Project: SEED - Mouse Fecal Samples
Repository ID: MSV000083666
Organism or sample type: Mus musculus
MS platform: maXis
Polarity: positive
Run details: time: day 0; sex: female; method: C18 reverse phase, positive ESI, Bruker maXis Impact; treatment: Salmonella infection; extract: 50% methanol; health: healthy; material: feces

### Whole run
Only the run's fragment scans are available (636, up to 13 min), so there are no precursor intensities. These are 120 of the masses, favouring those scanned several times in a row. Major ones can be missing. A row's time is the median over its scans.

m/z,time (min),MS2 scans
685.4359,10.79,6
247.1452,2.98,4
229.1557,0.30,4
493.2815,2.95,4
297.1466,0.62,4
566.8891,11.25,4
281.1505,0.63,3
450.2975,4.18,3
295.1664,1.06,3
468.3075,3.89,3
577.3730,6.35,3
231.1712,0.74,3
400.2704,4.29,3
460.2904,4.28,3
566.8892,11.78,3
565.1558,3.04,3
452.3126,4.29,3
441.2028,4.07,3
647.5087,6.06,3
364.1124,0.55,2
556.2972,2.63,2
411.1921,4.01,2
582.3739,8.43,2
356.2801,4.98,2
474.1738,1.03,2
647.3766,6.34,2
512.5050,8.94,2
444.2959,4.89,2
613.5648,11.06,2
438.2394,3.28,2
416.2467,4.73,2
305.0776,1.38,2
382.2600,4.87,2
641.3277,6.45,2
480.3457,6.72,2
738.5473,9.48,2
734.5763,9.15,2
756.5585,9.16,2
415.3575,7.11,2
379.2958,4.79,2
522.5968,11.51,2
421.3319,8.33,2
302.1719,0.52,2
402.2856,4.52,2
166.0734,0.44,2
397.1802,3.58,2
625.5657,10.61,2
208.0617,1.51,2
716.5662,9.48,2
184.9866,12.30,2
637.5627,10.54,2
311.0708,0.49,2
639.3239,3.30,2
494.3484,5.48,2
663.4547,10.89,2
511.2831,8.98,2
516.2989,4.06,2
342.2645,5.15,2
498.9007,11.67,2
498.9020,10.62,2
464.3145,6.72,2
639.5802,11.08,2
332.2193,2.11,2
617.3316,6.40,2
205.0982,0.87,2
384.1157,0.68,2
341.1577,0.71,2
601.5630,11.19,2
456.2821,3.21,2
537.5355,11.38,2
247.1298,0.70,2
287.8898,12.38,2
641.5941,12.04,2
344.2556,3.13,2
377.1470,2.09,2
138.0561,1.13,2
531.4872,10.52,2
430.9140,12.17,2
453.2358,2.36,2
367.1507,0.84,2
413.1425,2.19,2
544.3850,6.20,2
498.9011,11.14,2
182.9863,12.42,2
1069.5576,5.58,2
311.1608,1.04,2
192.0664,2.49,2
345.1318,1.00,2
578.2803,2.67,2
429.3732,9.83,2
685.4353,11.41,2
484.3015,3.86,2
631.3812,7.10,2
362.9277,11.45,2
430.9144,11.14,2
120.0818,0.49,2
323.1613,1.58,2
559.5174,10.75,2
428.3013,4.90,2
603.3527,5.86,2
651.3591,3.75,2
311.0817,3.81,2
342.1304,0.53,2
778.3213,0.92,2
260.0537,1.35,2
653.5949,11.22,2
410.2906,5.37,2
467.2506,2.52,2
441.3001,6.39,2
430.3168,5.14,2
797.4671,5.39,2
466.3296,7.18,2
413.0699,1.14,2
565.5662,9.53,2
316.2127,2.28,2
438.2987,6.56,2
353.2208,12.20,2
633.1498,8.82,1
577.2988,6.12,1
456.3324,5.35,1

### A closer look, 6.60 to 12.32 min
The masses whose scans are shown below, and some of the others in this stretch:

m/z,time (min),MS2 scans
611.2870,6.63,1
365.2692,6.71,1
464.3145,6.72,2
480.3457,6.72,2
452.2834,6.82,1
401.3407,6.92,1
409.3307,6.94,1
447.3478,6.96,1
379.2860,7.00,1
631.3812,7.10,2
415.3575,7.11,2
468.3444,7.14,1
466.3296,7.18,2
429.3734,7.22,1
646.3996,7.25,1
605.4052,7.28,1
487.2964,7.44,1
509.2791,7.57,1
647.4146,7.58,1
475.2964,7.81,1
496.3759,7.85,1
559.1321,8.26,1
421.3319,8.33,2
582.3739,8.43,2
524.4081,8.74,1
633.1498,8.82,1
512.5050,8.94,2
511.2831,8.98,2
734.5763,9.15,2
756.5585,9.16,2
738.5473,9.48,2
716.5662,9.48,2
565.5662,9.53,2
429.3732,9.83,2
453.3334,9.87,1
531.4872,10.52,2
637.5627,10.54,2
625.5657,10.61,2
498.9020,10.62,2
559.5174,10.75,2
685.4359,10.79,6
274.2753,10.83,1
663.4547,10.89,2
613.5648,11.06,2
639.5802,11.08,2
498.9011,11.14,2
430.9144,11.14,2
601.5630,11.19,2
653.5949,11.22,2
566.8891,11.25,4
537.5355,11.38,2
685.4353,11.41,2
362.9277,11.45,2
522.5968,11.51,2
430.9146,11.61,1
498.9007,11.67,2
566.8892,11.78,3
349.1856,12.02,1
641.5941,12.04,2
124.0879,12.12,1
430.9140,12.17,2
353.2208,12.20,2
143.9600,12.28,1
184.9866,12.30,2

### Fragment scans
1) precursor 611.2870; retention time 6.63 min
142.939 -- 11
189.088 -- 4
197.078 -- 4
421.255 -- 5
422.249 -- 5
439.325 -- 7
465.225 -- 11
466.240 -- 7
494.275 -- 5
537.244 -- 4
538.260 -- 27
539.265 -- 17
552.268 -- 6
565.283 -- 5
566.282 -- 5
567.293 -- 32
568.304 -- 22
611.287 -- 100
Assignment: Ion C35H39N4O6+, likely [M+H]+ of C35H38N4O6; structure open. Confidence 0.92. Likely class: Tetrapyrroles and derivatives.
Annotated peaks:
  189.088 = C7H13N2O4+
  197.078 = C5H13N2O6+
  421.255 = C31H33O+
  494.275 = C33H36NO3+
  537.244 = C33H33N2O5+
  538.260 = C34H36NO5+
  539.265 = C32H35N4O4+
  565.283 = C34H37N4O4+
  611.287 = C35H39N4O6+ (precursor)

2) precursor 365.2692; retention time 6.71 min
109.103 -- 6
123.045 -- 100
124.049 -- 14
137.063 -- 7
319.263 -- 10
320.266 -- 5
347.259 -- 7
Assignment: Composition C22H37O4+; not identified further. A better scan would help confirm this. Confidence 0.96.
Annotated peaks:
  109.103 = C8H13+
  123.045 = C7H7O2+
  319.263 = C21H35O2+
  347.259 = C22H35O3+

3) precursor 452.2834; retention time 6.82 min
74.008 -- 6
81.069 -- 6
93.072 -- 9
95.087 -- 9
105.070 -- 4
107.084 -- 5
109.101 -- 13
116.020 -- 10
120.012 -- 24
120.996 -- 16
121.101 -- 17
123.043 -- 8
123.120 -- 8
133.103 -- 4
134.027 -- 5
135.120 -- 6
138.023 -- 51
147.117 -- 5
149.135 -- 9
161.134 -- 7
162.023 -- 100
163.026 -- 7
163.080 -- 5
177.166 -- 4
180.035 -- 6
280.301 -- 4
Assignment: Tentatively CC(=O)NC(CS(=O)CC=C(C)CCC=C(C)CCC=C(C)CCC=C(C)C)C(=O)O (C25H41NO4S, [M+H]+). Confidence 0.50.
Annotated peaks:
  93.072 = C7H9+
  95.087 = C7H11+
  105.070 = C8H9+
  109.101 = C8H13+
  120.012 = C3H6NO2S+
  120.996 = C3H5O3S+
  133.103 = C10H13+
  134.027 = C4H8NO2S+
  138.023 = C3H8NO3S+
  147.117 = C11H15+
  161.134 = C12H17+
  162.023 = C5H8NO3S+
  163.080 = C7H15O2S+
  177.166 = C13H21+
  180.035 = C5H10NO4S+
  280.301 = C19H38N+
Candidates for C25H41NO4S [M+H]+, with the chance of each:
  CC(=O)NC(CS(=O)CC=C(C)CCC=C(C)CCC=C(C)CCC=C(C)C)C(=O)O: 0.50
  other: 0.50

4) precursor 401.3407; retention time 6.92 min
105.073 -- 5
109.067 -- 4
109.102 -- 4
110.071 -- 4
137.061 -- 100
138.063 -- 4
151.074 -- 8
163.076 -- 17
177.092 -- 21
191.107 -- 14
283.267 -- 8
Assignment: Composition C27H45O2+; not identified further. Confidence 0.99. Likely class: Prenol lipids.
Annotated peaks:
  109.067 = C7H9O+
  109.102 = C8H13+
  137.061 = C8H9O2+
  163.076 = C10H11O2+
  177.092 = C11H13O2+
  191.107 = C12H15O2+
  283.267 = C18H35O2+

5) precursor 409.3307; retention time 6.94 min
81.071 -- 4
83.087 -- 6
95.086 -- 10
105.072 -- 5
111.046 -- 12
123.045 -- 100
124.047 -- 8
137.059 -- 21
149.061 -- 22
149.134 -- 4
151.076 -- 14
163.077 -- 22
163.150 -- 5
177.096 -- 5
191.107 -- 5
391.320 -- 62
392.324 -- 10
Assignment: Ion C25H45O4+, likely [M+H]+ of C25H44O4; structure open. Confidence 0.96. Likely class: Fatty Acyls.
Annotated peaks:
  81.071 = C6H9+
  95.086 = C7H11+
  105.072 = C8H9+
  123.045 = C7H7O2+
  149.061 = C9H9O2+
  149.134 = C11H17+
  151.076 = C9H11O2+
  163.077 = C10H11O2+
  163.150 = C12H19+
  191.107 = C12H15O2+
  391.320 = C25H43O3+

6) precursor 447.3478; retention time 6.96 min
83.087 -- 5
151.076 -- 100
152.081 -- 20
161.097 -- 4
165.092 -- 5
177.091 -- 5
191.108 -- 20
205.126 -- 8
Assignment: Tentatively 13'-Carboxy-gamma-tocopherol, Cc1c(O)cc2c(c1C)OC(C)(CCCC(C)CCCC(C)CCCC(C)C(=O)O)CC2 or a related isomer (C28H46O4, [M+H]+). Confidence 0.53. Likely class: Prenol lipids.
Annotated peaks:
  83.087 = C6H11+
  151.076 = C9H11O2+
  161.097 = C11H13O+
  165.092 = C10H13O2+
  177.091 = C11H13O2+
  191.108 = C12H15O2+

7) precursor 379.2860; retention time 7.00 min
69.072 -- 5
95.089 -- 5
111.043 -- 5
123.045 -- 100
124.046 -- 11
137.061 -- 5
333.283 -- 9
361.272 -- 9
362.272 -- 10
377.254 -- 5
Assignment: Ion C23H39O4+, likely [M+H]+ of C23H38O4; structure open. Confidence 0.76.
Annotated peaks:
  123.045 = C7H7O2+
  137.061 = C8H9O2+
  333.283 = C22H37O2+
Candidates for C23H38O4 [M+H]+, with the chance of each:
  17-(3,5-dihydroxyphenyl)heptadecanoic acid, O=C(O)CCCCCCCCCCCCCCCCc1cc(O)cc(O)c1 (in silico): 0.13
  CC(CCCCCCCCCCCCCCc1cc(O)cc(O)c1)C(=O)O (in silico): 0.03
  other: 0.84

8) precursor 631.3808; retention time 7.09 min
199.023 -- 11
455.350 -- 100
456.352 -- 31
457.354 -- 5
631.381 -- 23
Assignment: Ion C34H56NaO9+, likely [M+Na]+ of C34H56O9; structure open. Confidence 0.85.
Annotated peaks:
  199.023 = C6H8NaO6+
  455.350 = C28H48NaO3+
  631.381 = C34H56NaO9+ (precursor)

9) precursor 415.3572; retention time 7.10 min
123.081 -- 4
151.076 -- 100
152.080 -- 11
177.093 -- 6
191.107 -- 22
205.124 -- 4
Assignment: Ion C28H47O2+, likely [M+H]+ of C28H46O2; structure open. Confidence 0.70. Likely class: Prenol lipids.
Annotated peaks:
  123.081 = C8H11O+
  151.076 = C9H11O2+
  177.093 = C11H13O2+
  191.107 = C12H15O2+
  205.124 = C13H17O2+
Candidates for C28H46O2 [M+H]+, with the chance of each:
  CC(C)=CCCC(C)CCCC(C)CCCC1(C)CCc2cc(O)c(C)c(C)c2O1: 0.24
  CC(C)=CCCC(C)CCCC(C)CCCC1(C)CCc2c(C)c(O)cc(C)c2O1: 0.13
  other: 0.63

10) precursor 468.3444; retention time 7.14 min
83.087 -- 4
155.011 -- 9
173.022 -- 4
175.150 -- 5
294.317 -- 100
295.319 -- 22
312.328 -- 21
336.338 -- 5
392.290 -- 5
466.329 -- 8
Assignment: Likely the lipid LPE O-18:0 (C23H50NO6P, [M+H]+). Confidence 0.87.
Annotated peaks:
  83.087 = C6H11+
  155.011 = C3H8O5P+
  173.022 = C3H10O6P+
  175.150 = C13H19+
  294.317 = C20H40N+
  312.328 = C20H42NO+

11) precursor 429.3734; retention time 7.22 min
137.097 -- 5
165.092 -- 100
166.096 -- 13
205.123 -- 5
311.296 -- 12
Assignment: Ion C29H49O2+, likely [M+H]+ of C29H48O2; structure open. Confidence 0.84. Likely class: Prenol lipids.
Annotated peaks:
  137.097 = C9H13O+
  165.092 = C10H13O2+
  205.123 = C13H17O2+
  311.296 = C20H39O2+
Candidates for C29H48O2 [M+H]+, with the chance of each:
  Cc1c(C)c2c(c(C)c1O)CCC(C)(C=CCC(C)CCCC(C)CCCC(C)C)O2: 0.19
  Cc1c(C)c2c(c(C)c1O)CCC(C)(CCCC(C)CCCC(C)CCC1CC1C)O2: 0.05
  C=C(C)C(CCC(C)CCCC(C)C)CCC1(C)CCc2c(C)c(O)c(C)c(C)c2O1: 0.04
  CCCCCCCCCCCCCC=CCC1(C)CCc2c(C)c(O)c(C)c(C)c2O1: 0.03
  other: 0.69

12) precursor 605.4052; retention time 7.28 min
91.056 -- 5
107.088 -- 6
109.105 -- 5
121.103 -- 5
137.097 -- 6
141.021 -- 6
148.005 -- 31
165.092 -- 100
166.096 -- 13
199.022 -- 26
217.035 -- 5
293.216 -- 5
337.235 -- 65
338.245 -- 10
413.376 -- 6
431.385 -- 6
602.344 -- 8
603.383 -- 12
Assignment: Tentative composition C35H57O8+. A better scan would help confirm this.

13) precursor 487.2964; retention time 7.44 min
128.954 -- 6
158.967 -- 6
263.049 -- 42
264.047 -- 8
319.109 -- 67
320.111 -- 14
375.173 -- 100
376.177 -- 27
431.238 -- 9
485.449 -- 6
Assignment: Tentatively CC(C)(C)c1cc2c(c(C(C)(C)C)c1)OP(=O)(O)Oc1c(cc(C(C)(C)C)cc1C(C)(C)C)C2 (C29H43O4P, [M+H]+). Confidence 0.53. Likely class: Organic phosphoric acids and derivatives.
Annotated peaks:
  263.049 = C13H12O4P+
  319.109 = C17H20O4P+
  375.173 = C21H28O4P+
  431.238 = C25H36O4P+
Candidates for C29H43O4P [M+H]+, with the chance of each:
  CC(C)(C)c1cc2c(c(C(C)(C)C)c1)OP(=O)(O)Oc1c(cc(C(C)(C)C)cc1C(C)(C)C)C2: 0.53
  CC(C)(C)c1ccc2c(C(C)(C)C)c1Cc1c(C(C)(C)C)ccc(c1C(C)(C)C)OP(=O)(O)O2: 0.04
  COP1(=O)Oc2c(cc(C(C)(C)C)cc2C(C)(C)C)-c2cc(C(C)(C)C)cc(C(C)(C)C)c2O1: 0.04
  CC(C)(C)c1cc2c(c(C(C)(C)C)c1)Cc1c(cc(C(C)(C)C)cc1C(C)(C)C)OP(=O)(O)O2: 0.04
  other: 0.35

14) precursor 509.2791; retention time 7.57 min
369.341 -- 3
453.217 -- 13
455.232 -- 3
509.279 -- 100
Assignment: Tentatively CC(C)(C)c1cc2c(c(C(C)(C)C)c1)OP(=O)(O)Oc1c(cc(C(C)(C)C)cc1C(C)(C)C)C2 (C29H43O4P, [M+Na]+). This ion alone may not settle the call. Confidence 0.51.
Annotated peaks:
  453.217 = C25H35NaO4P+
  455.232 = C25H37NaO4P+
  509.279 = C29H43NaO4P+ (precursor)

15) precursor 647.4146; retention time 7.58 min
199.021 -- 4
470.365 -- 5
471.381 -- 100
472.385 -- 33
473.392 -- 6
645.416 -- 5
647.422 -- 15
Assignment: Tentative composition C35H60NaO9+. A better scan would help confirm this. Confidence 0.71.
Annotated peaks:
  471.381 = C29H52NaO3+

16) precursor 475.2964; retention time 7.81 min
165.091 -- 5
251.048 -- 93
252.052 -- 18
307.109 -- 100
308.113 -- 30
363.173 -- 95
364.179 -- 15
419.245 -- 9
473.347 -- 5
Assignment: Ion C28H44O4P+, likely [M+H]+ of C28H43O4P; structure open. Confidence 0.89. Likely class: Organic phosphoric acids and derivatives.
Annotated peaks:
  251.048 = C12H12O4P+
  363.173 = C20H28O4P+

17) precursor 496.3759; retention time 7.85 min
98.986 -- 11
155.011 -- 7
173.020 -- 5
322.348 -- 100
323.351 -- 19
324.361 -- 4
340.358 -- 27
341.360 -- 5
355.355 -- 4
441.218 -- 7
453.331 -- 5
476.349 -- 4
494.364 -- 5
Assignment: Ion C25H55NO6P+, likely [M+H]+ of C25H54NO6P; structure open. Confidence 0.96. Likely class: Glycerophospholipids.
Annotated peaks:
  98.986 = H4O4P+
  155.011 = C3H8O5P+
  322.348 = C22H44N+
  340.358 = C22H46NO+

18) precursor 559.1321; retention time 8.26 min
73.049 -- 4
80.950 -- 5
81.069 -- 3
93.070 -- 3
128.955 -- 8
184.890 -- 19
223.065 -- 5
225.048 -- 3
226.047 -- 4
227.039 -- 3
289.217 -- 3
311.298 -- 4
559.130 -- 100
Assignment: Likely siloxane background ion. A better scan would help confirm this. Confidence 0.93.

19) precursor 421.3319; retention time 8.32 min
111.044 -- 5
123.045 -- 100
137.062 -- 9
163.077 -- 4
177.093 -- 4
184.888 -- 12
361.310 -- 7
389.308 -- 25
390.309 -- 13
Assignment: Ion C26H45O4+, likely [M+H]+ of C26H44O4; structure open. Confidence 0.94.
Annotated peaks:
  111.044 = C6H7O2+
  123.045 = C7H7O2+
  137.062 = C8H9O2+
  163.077 = C10H11O2+
  177.093 = C11H13O2+
  361.310 = C24H41O2+
  389.308 = C25H41O3+
Candidates for C26H44O4 [M+H]+, with the chance of each:
  COC(=O)CCCCCCCCCCCCCCCCCCc1cc(O)cc(O)c1 (in silico): 0.14
  CCCCCCCCCCCCCCCCC(Cc1cc(O)cc(O)c1)C(=O)OC (in silico): 0.04
  other: 0.82

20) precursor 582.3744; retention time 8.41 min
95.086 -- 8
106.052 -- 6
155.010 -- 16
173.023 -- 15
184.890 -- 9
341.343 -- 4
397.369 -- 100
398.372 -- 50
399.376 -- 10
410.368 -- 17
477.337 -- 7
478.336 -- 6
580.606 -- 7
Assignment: Tentatively the lipid LPS 22:0 (C28H56NO9P, [M+H]+). Confidence 0.67.
Annotated peaks:
  95.086 = C7H11+
  106.052 = C3H8NO3+
  155.010 = C3H8O5P+
  173.023 = C3H10O6P+
  341.343 = C22H45O2+
  397.369 = C25H49O3+
  410.368 = C25H48NO3+
  477.337 = C25H50O6P+
  478.336 = C24H49NO6P+

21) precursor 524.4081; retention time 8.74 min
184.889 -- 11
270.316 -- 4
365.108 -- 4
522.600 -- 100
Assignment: Tentative composition C27H59NO6P+. Some main peaks are unassigned, so the spectrum may be mixed.

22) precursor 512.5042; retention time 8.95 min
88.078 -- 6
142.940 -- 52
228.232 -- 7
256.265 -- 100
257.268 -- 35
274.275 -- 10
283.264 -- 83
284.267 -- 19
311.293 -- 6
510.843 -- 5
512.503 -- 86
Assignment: Composition C32H66NO3+; not identified further. A better scan would help confirm this. Confidence 0.96.
Annotated peaks:
  228.232 = C14H30NO+
  256.265 = C16H34NO+
  274.275 = C16H36NO2+
  283.264 = C18H35O2+
  512.503 = C32H66NO3+ (precursor)

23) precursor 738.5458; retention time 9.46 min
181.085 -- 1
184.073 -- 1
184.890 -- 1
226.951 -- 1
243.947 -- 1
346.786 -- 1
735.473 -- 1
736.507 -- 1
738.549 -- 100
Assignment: Lipid: PC O-34:5 (C42H76NO7P, [M+H]+). Only the total of carbons and double bonds is known.

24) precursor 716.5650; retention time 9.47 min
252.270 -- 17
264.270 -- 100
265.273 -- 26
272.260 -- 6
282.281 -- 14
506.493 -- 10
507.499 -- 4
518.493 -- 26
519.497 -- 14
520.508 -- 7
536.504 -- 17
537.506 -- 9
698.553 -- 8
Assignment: [M+H]+ of C40H77NO9. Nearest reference: HexCer 34:1;O3; the fit is partial. Compound class: hexosylceramide.
Annotated peaks:
  252.270 = C17H34N+
  264.270 = C18H34N+
  272.260 = C16H34NO2+
  282.281 = C18H36NO+
  506.493 = C33H64NO2+
  520.508 = C34H66NO2+
  536.504 = C34H66NO3+

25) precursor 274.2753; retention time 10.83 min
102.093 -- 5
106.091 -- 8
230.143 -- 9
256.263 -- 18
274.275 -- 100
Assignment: Composition C16H36NO2+; not identified further. A better scan would help confirm this.

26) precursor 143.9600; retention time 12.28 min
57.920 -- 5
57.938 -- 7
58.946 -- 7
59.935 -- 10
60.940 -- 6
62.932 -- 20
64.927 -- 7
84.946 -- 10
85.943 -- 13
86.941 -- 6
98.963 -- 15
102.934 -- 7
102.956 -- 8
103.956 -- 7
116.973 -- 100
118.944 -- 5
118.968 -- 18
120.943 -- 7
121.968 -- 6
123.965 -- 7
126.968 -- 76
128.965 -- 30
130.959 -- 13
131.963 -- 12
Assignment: Likely inorganic or metal-containing ion. Confidence 0.80.

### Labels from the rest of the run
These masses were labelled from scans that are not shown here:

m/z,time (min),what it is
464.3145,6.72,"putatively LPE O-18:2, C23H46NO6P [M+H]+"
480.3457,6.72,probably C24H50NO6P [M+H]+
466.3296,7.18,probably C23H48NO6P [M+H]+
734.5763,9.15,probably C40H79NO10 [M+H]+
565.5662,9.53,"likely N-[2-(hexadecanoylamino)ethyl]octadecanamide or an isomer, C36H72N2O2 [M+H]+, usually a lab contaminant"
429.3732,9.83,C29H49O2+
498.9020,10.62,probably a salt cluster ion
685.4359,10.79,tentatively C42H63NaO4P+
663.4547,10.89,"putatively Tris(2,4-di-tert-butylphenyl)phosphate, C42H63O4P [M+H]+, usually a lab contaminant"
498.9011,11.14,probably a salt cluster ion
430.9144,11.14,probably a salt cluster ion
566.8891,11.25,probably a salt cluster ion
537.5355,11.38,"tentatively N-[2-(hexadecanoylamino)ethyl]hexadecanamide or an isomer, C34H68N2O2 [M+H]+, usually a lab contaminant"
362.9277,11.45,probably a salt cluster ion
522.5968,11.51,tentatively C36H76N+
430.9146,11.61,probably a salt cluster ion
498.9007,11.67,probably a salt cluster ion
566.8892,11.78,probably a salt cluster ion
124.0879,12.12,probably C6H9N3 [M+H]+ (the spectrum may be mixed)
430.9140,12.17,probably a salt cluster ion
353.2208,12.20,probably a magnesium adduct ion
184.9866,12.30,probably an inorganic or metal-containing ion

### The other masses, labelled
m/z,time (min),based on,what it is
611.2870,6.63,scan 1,probably C35H38N4O6 [M+H]+
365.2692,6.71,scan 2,probably C22H37O4+
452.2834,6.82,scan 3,"tentatively CC(=O)NC(CS(=O)CC=C(C)CCC=C(C)CCC=C(C)CCC=C(C)C)C(=O)O, C25H41NO4S [M+H]+"
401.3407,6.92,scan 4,C27H45O2+
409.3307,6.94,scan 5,probably C25H44O4 [M+H]+
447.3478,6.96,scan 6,"tentatively 13'-Carboxy-gamma-tocopherol or an isomer, C28H46O4 [M+H]+"
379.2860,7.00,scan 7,probably C23H38O4 [M+H]+
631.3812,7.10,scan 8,probably C34H56O9 [M+Na]+
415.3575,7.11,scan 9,probably C28H46O2 [M+H]+
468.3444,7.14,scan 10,"likely LPE O-18:0, C23H50NO6P [M+H]+"
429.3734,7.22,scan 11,probably C29H48O2 [M+H]+
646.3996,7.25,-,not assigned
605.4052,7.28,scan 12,tentatively C35H57O8+
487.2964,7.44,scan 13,"tentatively CC(C)(C)c1cc2c(c(C(C)(C)C)c1)OP(=O)(O)Oc1c(cc(C(C)(C)C)cc1C(C)(C)C)C2, C29H43O4P [M+H]+, usually a lab contaminant"
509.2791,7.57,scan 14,"tentatively CC(C)(C)c1cc2c(c(C(C)(C)C)c1)OP(=O)(O)Oc1c(cc(C(C)(C)C)cc1C(C)(C)C)C2, C29H43O4P [M+Na]+, usually a lab contaminant"
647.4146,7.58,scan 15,tentatively C35H60NaO9+
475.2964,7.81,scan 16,probably C28H43O4P [M+H]+
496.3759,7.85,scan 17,probably C25H54NO6P [M+H]+
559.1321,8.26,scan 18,probably a siloxane background ion
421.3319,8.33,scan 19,probably C26H44O4 [M+H]+
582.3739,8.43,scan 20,"tentatively LPS 22:0, C28H56NO9P [M+H]+"
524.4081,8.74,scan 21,tentatively C27H59NO6P+ (the spectrum may be mixed)
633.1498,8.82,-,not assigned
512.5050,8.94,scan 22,probably C32H66NO3+
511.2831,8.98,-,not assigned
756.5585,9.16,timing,probably [M+Na]+ of the molecule that gives 734.5763 (C40H79NO10)
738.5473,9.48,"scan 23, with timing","PC O-34:5, C42H76NO7P [M+H]+, though it may just be [M+Na]+ of the molecule that gives 716.5662 (tentatively HexCer 34:1;O3 or an isomer)"
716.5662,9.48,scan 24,"tentatively HexCer 34:1;O3 or an isomer, C40H77NO9 [M+H]+"
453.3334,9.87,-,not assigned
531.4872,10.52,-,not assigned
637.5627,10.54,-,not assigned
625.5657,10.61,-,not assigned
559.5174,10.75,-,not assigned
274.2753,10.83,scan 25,probably C16H36NO2+
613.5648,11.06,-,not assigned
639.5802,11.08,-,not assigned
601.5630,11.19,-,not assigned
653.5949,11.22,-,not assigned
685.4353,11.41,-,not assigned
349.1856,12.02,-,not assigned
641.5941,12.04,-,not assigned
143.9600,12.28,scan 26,probably an inorganic or metal-containing ion

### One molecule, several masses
- At 9.15 min, 2 masses probably come from one molecule, C40H79NO10: 734.5763 [M+H]+ and 756.5585 [M+Na]+.